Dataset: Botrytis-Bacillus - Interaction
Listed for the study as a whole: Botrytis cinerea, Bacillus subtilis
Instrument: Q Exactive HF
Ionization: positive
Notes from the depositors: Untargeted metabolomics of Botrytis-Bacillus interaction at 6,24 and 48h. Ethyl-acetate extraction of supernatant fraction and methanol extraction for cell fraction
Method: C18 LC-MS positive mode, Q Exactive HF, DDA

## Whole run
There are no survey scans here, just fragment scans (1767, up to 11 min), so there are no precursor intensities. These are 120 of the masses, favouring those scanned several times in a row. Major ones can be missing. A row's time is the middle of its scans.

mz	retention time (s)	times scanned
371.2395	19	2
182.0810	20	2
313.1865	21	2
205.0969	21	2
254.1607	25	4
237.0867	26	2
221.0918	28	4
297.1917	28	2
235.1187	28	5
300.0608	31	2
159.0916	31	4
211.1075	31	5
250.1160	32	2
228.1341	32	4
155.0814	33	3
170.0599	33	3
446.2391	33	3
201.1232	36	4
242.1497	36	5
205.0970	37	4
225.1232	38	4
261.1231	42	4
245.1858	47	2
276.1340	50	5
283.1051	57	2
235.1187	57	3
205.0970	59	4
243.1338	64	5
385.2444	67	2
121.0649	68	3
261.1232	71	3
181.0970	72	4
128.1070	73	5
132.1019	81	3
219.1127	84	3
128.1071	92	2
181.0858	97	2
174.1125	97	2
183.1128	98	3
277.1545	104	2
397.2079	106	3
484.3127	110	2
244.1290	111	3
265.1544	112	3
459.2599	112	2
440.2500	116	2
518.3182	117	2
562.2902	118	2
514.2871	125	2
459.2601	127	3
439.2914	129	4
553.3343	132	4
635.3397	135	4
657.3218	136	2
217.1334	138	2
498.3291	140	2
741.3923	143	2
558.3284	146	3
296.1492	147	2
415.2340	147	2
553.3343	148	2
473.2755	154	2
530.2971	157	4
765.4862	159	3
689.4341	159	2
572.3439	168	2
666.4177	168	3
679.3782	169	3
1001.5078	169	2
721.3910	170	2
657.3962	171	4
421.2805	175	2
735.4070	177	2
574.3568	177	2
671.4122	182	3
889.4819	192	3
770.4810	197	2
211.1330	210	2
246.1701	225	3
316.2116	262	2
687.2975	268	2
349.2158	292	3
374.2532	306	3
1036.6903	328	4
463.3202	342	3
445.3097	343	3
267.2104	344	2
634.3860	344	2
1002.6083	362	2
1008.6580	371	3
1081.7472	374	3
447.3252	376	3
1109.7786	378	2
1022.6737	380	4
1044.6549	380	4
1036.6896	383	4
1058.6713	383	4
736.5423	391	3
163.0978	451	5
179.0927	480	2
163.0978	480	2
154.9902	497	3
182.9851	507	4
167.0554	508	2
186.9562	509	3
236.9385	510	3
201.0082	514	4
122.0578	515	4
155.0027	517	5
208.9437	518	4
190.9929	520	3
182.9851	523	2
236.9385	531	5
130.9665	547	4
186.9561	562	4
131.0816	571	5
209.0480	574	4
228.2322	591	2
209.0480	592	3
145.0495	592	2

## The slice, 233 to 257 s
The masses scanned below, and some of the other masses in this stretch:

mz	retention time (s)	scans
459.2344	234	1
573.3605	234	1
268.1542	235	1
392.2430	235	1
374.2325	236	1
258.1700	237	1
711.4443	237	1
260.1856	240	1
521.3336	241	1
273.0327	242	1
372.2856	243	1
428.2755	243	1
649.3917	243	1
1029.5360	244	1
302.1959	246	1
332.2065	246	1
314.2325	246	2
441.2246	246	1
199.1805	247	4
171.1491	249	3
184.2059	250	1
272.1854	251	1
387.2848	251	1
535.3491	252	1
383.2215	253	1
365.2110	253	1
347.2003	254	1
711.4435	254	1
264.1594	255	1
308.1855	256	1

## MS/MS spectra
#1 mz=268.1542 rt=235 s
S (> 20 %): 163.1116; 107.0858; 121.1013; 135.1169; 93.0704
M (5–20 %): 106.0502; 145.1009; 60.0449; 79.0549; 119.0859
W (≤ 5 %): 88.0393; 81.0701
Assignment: The ion is C14H22NO4+. Confidence 1.00.
Peak assignments:
m/z 60.0449 C2H6NO+
m/z 79.0549 C6H7+
m/z 81.0701 C6H9+
m/z 88.0393 C3H6NO2+
m/z 93.0704 C7H9+
m/z 106.0502 C3H8NO3+
m/z 107.0858 C8H11+
m/z 119.0859 C9H11+
m/z 121.1013 C9H13+
m/z 135.1169 C10H15+
m/z 145.1009 C11H13+
m/z 163.1116 C11H15O+

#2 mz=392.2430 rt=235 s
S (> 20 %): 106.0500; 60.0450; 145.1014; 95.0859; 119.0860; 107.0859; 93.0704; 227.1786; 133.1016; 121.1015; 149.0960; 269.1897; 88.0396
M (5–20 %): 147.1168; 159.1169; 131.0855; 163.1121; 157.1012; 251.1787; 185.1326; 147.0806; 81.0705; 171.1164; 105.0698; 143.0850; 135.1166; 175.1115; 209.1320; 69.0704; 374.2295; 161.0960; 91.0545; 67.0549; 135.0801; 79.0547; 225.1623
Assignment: The ion is C22H34NO5+. Confidence 0.99.
Peak assignments:
m/z 60.0450 C2H6NO+
m/z 67.0549 C5H7+
m/z 69.0704 C5H9+
m/z 79.0547 C6H7+
m/z 81.0705 C6H9+
m/z 88.0396 C3H6NO2+
m/z 91.0545 C7H7+
m/z 93.0704 C7H9+
m/z 95.0859 C7H11+
m/z 105.0698 C8H9+
m/z 106.0500 C3H8NO3+
m/z 107.0859 C8H11+
m/z 119.0860 C9H11+
m/z 121.1015 C9H13+
m/z 131.0855 C10H11+
m/z 133.1016 C10H13+
m/z 135.0801 C9H11O+
m/z 135.1166 C10H15+
m/z 143.0850 C11H11+
m/z 145.1014 C11H13+
m/z 147.0806 C10H11O+
m/z 147.1168 C11H15+
m/z 149.0960 C10H13O+
m/z 157.1012 C12H13+
m/z 159.1169 C12H15+
m/z 161.0960 C11H13O+
m/z 163.1121 C11H15O+
m/z 171.1164 C13H15+
m/z 175.1115 C12H15O+
m/z 185.1326 C14H17+
m/z 209.1320 C16H17+
m/z 269.1897 C19H25O+

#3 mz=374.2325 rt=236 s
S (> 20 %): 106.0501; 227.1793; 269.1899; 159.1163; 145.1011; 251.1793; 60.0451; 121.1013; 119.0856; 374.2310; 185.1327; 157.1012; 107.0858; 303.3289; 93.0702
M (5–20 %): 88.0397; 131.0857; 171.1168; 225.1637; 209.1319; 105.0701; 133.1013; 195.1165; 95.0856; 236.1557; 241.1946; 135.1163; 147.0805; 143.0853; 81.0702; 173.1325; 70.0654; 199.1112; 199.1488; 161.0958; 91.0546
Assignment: The ion is C22H32NO4+. Confidence 0.97.
Peak assignments:
m/z 60.0451 C2H6NO+
m/z 70.0654 C4H8N+
m/z 81.0702 C6H9+
m/z 88.0397 C3H6NO2+
m/z 91.0546 C7H7+
m/z 93.0702 C7H9+
m/z 95.0856 C7H11+
m/z 105.0701 C8H9+
m/z 106.0501 C3H8NO3+
m/z 107.0858 C8H11+
m/z 119.0856 C9H11+
m/z 121.1013 C9H13+
m/z 131.0857 C10H11+
m/z 133.1013 C10H13+
m/z 135.1163 C10H15+
m/z 143.0853 C11H11+
m/z 145.1011 C11H13+
m/z 147.0805 C10H11O+
m/z 157.1012 C12H13+
m/z 159.1163 C12H15+
m/z 161.0958 C11H13O+
m/z 171.1168 C13H15+
m/z 173.1325 C13H17+
m/z 185.1327 C14H17+
m/z 195.1165 C15H15+
m/z 199.1112 C14H15O+
m/z 199.1488 C15H19+
m/z 209.1319 C16H17+
m/z 225.1637 C17H21+
m/z 227.1793 C17H23+
m/z 236.1557 C18H20+•
m/z 241.1946 C18H25+
m/z 251.1793 C19H23+
m/z 269.1899 C19H25O+
m/z 374.2310 C22H32NO4+ (precursor)

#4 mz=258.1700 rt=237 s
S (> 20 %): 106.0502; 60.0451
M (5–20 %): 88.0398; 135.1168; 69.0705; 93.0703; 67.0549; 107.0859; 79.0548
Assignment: The ion is C13H24NO4+. Confidence 1.00.
Peak assignments:
m/z 60.0451 C2H6NO+
m/z 67.0549 C5H7+
m/z 69.0705 C5H9+
m/z 79.0548 C6H7+
m/z 88.0398 C3H6NO2+
m/z 93.0703 C7H9+
m/z 106.0502 C3H8NO3+
m/z 107.0859 C8H11+
m/z 135.1168 C10H15+

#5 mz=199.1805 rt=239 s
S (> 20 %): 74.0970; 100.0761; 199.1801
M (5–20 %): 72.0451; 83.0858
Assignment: Likely formula C11H22N2O ([M+H]+, ion C11H23N2O+). Confidence 0.96.
Ranked candidates for C11H22N2O [M+H]+:
3-cyclohexyl-1,1-diethylurea, CCN(CC)C(=O)NC1CCCCC1 (0.20)
not listed (0.80)
Peak assignments:
m/z 72.0451 C3H6NO+
m/z 74.0970 C4H12N+
m/z 83.0858 C6H11+
m/z 100.0761 C5H10NO+ (C6H13N lost)
m/z 199.1801 C11H23N2O+ (precursor)

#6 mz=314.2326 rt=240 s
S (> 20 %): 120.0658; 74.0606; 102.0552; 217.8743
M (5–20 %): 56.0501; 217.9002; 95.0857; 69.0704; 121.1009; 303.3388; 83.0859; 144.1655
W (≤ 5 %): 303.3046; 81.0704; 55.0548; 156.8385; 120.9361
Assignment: The ion is C17H32NO4+. Confidence 1.00.
Peak assignments:
m/z 55.0548 C4H7+
m/z 56.0501 C3H6N+
m/z 69.0704 C5H9+
m/z 74.0606 C3H8NO+
m/z 81.0704 C6H9+
m/z 83.0859 C6H11+
m/z 95.0857 C7H11+
m/z 102.0552 C4H8NO2+
m/z 120.0658 C4H10NO3+
m/z 121.1009 C9H13+

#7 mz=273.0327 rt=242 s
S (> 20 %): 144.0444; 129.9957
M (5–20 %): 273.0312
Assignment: Likely formula C13H8N2O3S ([M+H]+, ion C13H9N2O3S+). Confidence 0.73.
Ranked candidates for C13H8N2O3S [M+H]+:
Indolokine A5, O=C(O)c1csc(C(=O)c2c[nH]c3ccccc23)n1 (0.39)
1H-indole-3-carbonyl 1,3-thiazole-4-carboxylate, O=C(OC(=O)c1c[nH]c2ccccc12)c1cscn1 (0.03)
not listed (0.58)
Peak assignments:
m/z 129.9957 C4H4NO2S+
m/z 144.0444 C9H6NO+
m/z 273.0312 C13H9N2O3S+ (precursor)

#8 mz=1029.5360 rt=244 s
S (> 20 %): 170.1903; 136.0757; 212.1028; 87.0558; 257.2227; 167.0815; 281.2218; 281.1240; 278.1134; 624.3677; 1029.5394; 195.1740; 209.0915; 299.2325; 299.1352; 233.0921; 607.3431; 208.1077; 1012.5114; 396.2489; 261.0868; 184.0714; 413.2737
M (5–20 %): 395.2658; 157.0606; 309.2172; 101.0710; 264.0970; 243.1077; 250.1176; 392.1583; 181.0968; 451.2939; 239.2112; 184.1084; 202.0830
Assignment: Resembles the [M+H]+ spectrum of Iturin A6 (CC(C)CCCCCCCCCCC1CC(=O)NC(CC(=N)O)C(=O)NC(Cc2ccc(O)cc2)C(=O)NC(CC(=N)O)C(=O)NC(CCC(=N)O)C(=O)N2CCCC2C(=O)NC(CC(=N)O)C(=O)NC(CO)C(=O)N1, m/z 1071.5833); the precursor differs by -C3H6. 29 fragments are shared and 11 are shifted. So [M+H]+ of C47H72N12O14. Likely change: C3H6 fewer (shorter chain). The formula is firmer than the structure.
Peak assignments:
m/z 87.0558 C3H7N2O+
m/z 101.0710 C4H9N2O+
m/z 136.0757 C8H10NO+
m/z 157.0606 C6H9N2O3+
m/z 167.0815 C8H11N2O2+
m/z 170.1903 C11H24N+
m/z 181.0968 C9H13N2O2+
m/z 184.0714 C7H10N3O3+
m/z 184.1084 C8H14N3O2+
m/z 208.1077 C10H14N3O2+
m/z 209.0915 C10H13N2O3+
m/z 212.1028 C9H14N3O3+
m/z 233.0921 C12H13N2O3+
m/z 239.2112 C14H27N2O+
m/z 243.1077 C8H19O8+
m/z 250.1176 C10H14N6O2+•
m/z 257.2227 C14H29N2O2+
m/z 261.0868 C13H13N2O4+
m/z 264.0970 C10H12N6O3+•
m/z 278.1134 C13H16N3O4+
m/z 281.2218 C16H29N2O2+
m/z 299.1352 C12H19N4O5+
m/z 299.2325 C16H31N2O3+
m/z 309.2172 C17H29N2O3+
m/z 392.1583 C18H18N9O2+
m/z 396.2489 C20H34N3O5+
m/z 1012.5114 C47H70N11O14+ (NH3 lost)
m/z 1029.5394 C47H73N12O14+ (precursor)

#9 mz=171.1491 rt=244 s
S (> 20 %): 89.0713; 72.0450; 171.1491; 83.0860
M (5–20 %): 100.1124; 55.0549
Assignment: Likely formula C9H18N2O ([M+H]+, ion C9H19N2O+). Confidence 0.90.
Ranked candidates for C9H18N2O [M+H]+:
3-Cyclohexyl-1,1-dimethylurea, CN(C)C(=O)NC1CCCCC1 (0.28)
not listed (0.72)
Peak assignments:
m/z 55.0549 C4H7+
m/z 72.0450 C3H6NO+ (C6H13N lost)
m/z 83.0860 C6H11+ (C3H8N2O lost)
m/z 89.0713 C3H9N2O+ (C6H10 lost)
m/z 100.1124 C6H14N+ (C3H5NO lost)
m/z 171.1491 C9H19N2O+ (precursor)

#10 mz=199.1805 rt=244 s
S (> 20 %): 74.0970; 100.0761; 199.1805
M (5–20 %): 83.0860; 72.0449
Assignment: Likely formula C11H22N2O ([M+H]+, ion C11H23N2O+). Confidence 0.96.
Ranked candidates for C11H22N2O [M+H]+:
3-cyclohexyl-1,1-diethylurea, CCN(CC)C(=O)NC1CCCCC1 (0.20)
not listed (0.80)
Peak assignments:
m/z 72.0449 C3H6NO+
m/z 74.0970 C4H12N+
m/z 83.0860 C6H11+
m/z 100.0761 C5H10NO+ (C6H13N lost)
m/z 199.1805 C11H23N2O+ (precursor)

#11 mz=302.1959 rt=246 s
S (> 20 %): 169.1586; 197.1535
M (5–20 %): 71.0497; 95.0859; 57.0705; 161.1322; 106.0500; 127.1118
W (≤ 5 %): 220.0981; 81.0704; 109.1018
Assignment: The ion is C15H28NO5+. Confidence 1.00. Likely class: Carboxylic acids and derivatives.
Peak assignments:
m/z 57.0705 C4H9+
m/z 71.0497 C4H7O+
m/z 81.0704 C6H9+
m/z 95.0859 C7H11+
m/z 106.0500 C3H8NO3+
m/z 109.1018 C8H13+
m/z 127.1118 C8H15O+
m/z 161.1322 C12H17+
m/z 169.1586 C11H21O+
m/z 197.1535 C12H21O2+

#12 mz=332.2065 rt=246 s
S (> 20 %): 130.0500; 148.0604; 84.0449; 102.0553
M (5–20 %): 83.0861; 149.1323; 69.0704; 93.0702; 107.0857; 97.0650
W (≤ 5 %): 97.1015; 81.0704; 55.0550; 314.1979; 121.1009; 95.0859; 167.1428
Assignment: Likely formula C16H29NO6 ([M+H]+, ion C16H30NO6+). Confidence 0.96.
Ranked candidates for C16H29NO6 [M+H]+:
3-hydroxyundecanoyl glutamic acid, CCCCCCCCC(O)CC(=O)NC(CCC(=O)O)C(=O)O (in silico) (0.12)
not listed (0.88)
Peak assignments:
m/z 55.0550 C4H7+
m/z 69.0704 C5H9+
m/z 81.0704 C6H9+
m/z 83.0861 C6H11+
m/z 84.0449 C4H6NO+
m/z 93.0702 C7H9+
m/z 95.0859 C7H11+
m/z 97.0650 C6H9O+
m/z 97.1015 C7H13+
m/z 102.0553 C4H8NO2+
m/z 107.0857 C8H11+
m/z 121.1009 C9H13+
m/z 130.0500 C5H8NO3+
m/z 148.0604 C5H10NO4+
m/z 149.1323 C11H17+
m/z 167.1428 C11H19O+

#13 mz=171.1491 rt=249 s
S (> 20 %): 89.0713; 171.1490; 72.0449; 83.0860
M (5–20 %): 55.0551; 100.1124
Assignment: Likely formula C9H18N2O ([M+H]+, ion C9H19N2O+). Confidence 0.90.
Ranked candidates for C9H18N2O [M+H]+:
3-Cyclohexyl-1,1-dimethylurea, CN(C)C(=O)NC1CCCCC1 (0.28)
not listed (0.72)
Peak assignments:
m/z 55.0551 C4H7+
m/z 72.0449 C3H6NO+ (C6H13N lost)
m/z 83.0860 C6H11+ (C3H8N2O lost)
m/z 89.0713 C3H9N2O+ (C6H10 lost)
m/z 100.1124 C6H14N+ (C3H5NO lost)
m/z 171.1490 C9H19N2O+ (precursor)

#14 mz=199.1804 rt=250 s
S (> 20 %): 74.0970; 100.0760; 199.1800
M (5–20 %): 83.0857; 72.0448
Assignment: Likely formula C11H22N2O ([M+H]+, ion C11H23N2O+). Confidence 0.96.
Ranked candidates for C11H22N2O [M+H]+:
3-cyclohexyl-1,1-diethylurea, CCN(CC)C(=O)NC1CCCCC1 (0.20)
not listed (0.80)
Peak assignments:
m/z 72.0448 C3H6NO+
m/z 74.0970 C4H12N+
m/z 83.0857 C6H11+
m/z 100.0760 C5H10NO+ (C6H13N lost)
m/z 199.1800 C11H23N2O+ (precursor)

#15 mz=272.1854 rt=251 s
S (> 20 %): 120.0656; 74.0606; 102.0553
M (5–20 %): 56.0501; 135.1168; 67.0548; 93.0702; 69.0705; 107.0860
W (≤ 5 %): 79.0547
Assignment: The ion is C14H26NO4+. Confidence 1.00.
Peak assignments:
m/z 56.0501 C3H6N+
m/z 67.0548 C5H7+
m/z 69.0705 C5H9+
m/z 74.0606 C3H8NO+
m/z 79.0547 C6H7+
m/z 93.0702 C7H9+
m/z 102.0553 C4H8NO2+
m/z 107.0860 C8H11+
m/z 120.0656 C4H10NO3+
m/z 135.1168 C10H15+

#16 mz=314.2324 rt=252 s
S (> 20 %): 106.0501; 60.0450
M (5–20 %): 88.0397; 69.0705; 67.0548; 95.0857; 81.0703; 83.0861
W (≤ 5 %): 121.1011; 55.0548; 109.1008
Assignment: The ion is C17H32NO4+. Confidence 0.99.
Peak assignments:
m/z 55.0548 C4H7+
m/z 60.0450 C2H6NO+
m/z 67.0548 C5H7+
m/z 69.0705 C5H9+
m/z 81.0703 C6H9+
m/z 83.0861 C6H11+
m/z 88.0397 C3H6NO2+
m/z 95.0857 C7H11+
m/z 106.0501 C3H8NO3+
m/z 109.1008 C8H13+
m/z 121.1011 C9H13+

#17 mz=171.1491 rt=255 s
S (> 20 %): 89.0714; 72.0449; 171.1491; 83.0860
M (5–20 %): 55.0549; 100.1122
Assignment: Likely formula C9H18N2O ([M+H]+, ion C9H19N2O+). Confidence 0.90.
Ranked candidates for C9H18N2O [M+H]+:
3-Cyclohexyl-1,1-dimethylurea, CN(C)C(=O)NC1CCCCC1 (0.28)
not listed (0.72)
Peak assignments:
m/z 55.0549 C4H7+
m/z 72.0449 C3H6NO+ (C6H13N lost)
m/z 83.0860 C6H11+ (C3H8N2O lost)
m/z 89.0714 C3H9N2O+ (C6H10 lost)
m/z 100.1122 C6H14N+ (C3H5NO lost)
m/z 171.1491 C9H19N2O+ (precursor)

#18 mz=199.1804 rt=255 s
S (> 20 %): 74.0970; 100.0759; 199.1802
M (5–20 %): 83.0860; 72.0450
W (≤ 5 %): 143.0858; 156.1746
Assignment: Likely formula C11H22N2O ([M+H]+, ion C11H23N2O+). Confidence 0.96.
Ranked candidates for C11H22N2O [M+H]+:
3-cyclohexyl-1,1-diethylurea, CCN(CC)C(=O)NC1CCCCC1 (0.20)
not listed (0.80)
Peak assignments:
m/z 72.0450 C3H6NO+
m/z 74.0970 C4H12N+
m/z 83.0860 C6H11+
m/z 100.0759 C5H10NO+ (C6H13N lost)
m/z 156.1746 C10H22N+ (HNCO lost)
m/z 199.1802 C11H23N2O+ (precursor)

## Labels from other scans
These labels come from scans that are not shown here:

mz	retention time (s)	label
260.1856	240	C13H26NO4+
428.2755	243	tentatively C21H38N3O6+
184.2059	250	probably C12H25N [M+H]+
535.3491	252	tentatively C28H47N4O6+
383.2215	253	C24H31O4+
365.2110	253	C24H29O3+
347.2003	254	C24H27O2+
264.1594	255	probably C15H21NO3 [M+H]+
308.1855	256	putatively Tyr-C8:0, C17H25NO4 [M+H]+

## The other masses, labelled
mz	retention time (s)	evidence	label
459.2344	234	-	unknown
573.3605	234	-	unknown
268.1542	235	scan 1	C14H22NO4+
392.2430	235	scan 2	C22H34NO5+
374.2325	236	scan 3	C22H32NO4+
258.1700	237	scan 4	C13H24NO4+
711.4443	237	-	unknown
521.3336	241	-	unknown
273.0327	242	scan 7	probably C13H8N2O3S [M+H]+
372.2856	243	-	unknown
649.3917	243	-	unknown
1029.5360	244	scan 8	probably C47H72N12O14 [M+H]+
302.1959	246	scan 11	C15H28NO5+
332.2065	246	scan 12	probably C16H29NO6 [M+H]+
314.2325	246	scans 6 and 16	C17H32NO4+
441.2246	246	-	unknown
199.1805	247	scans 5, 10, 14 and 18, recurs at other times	probably C11H22N2O [M+H]+ (perhaps background, or a peak's tail)
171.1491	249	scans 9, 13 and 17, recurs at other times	probably C9H18N2O [M+H]+ (perhaps background, or a peak's tail)
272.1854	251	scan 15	C14H26NO4+
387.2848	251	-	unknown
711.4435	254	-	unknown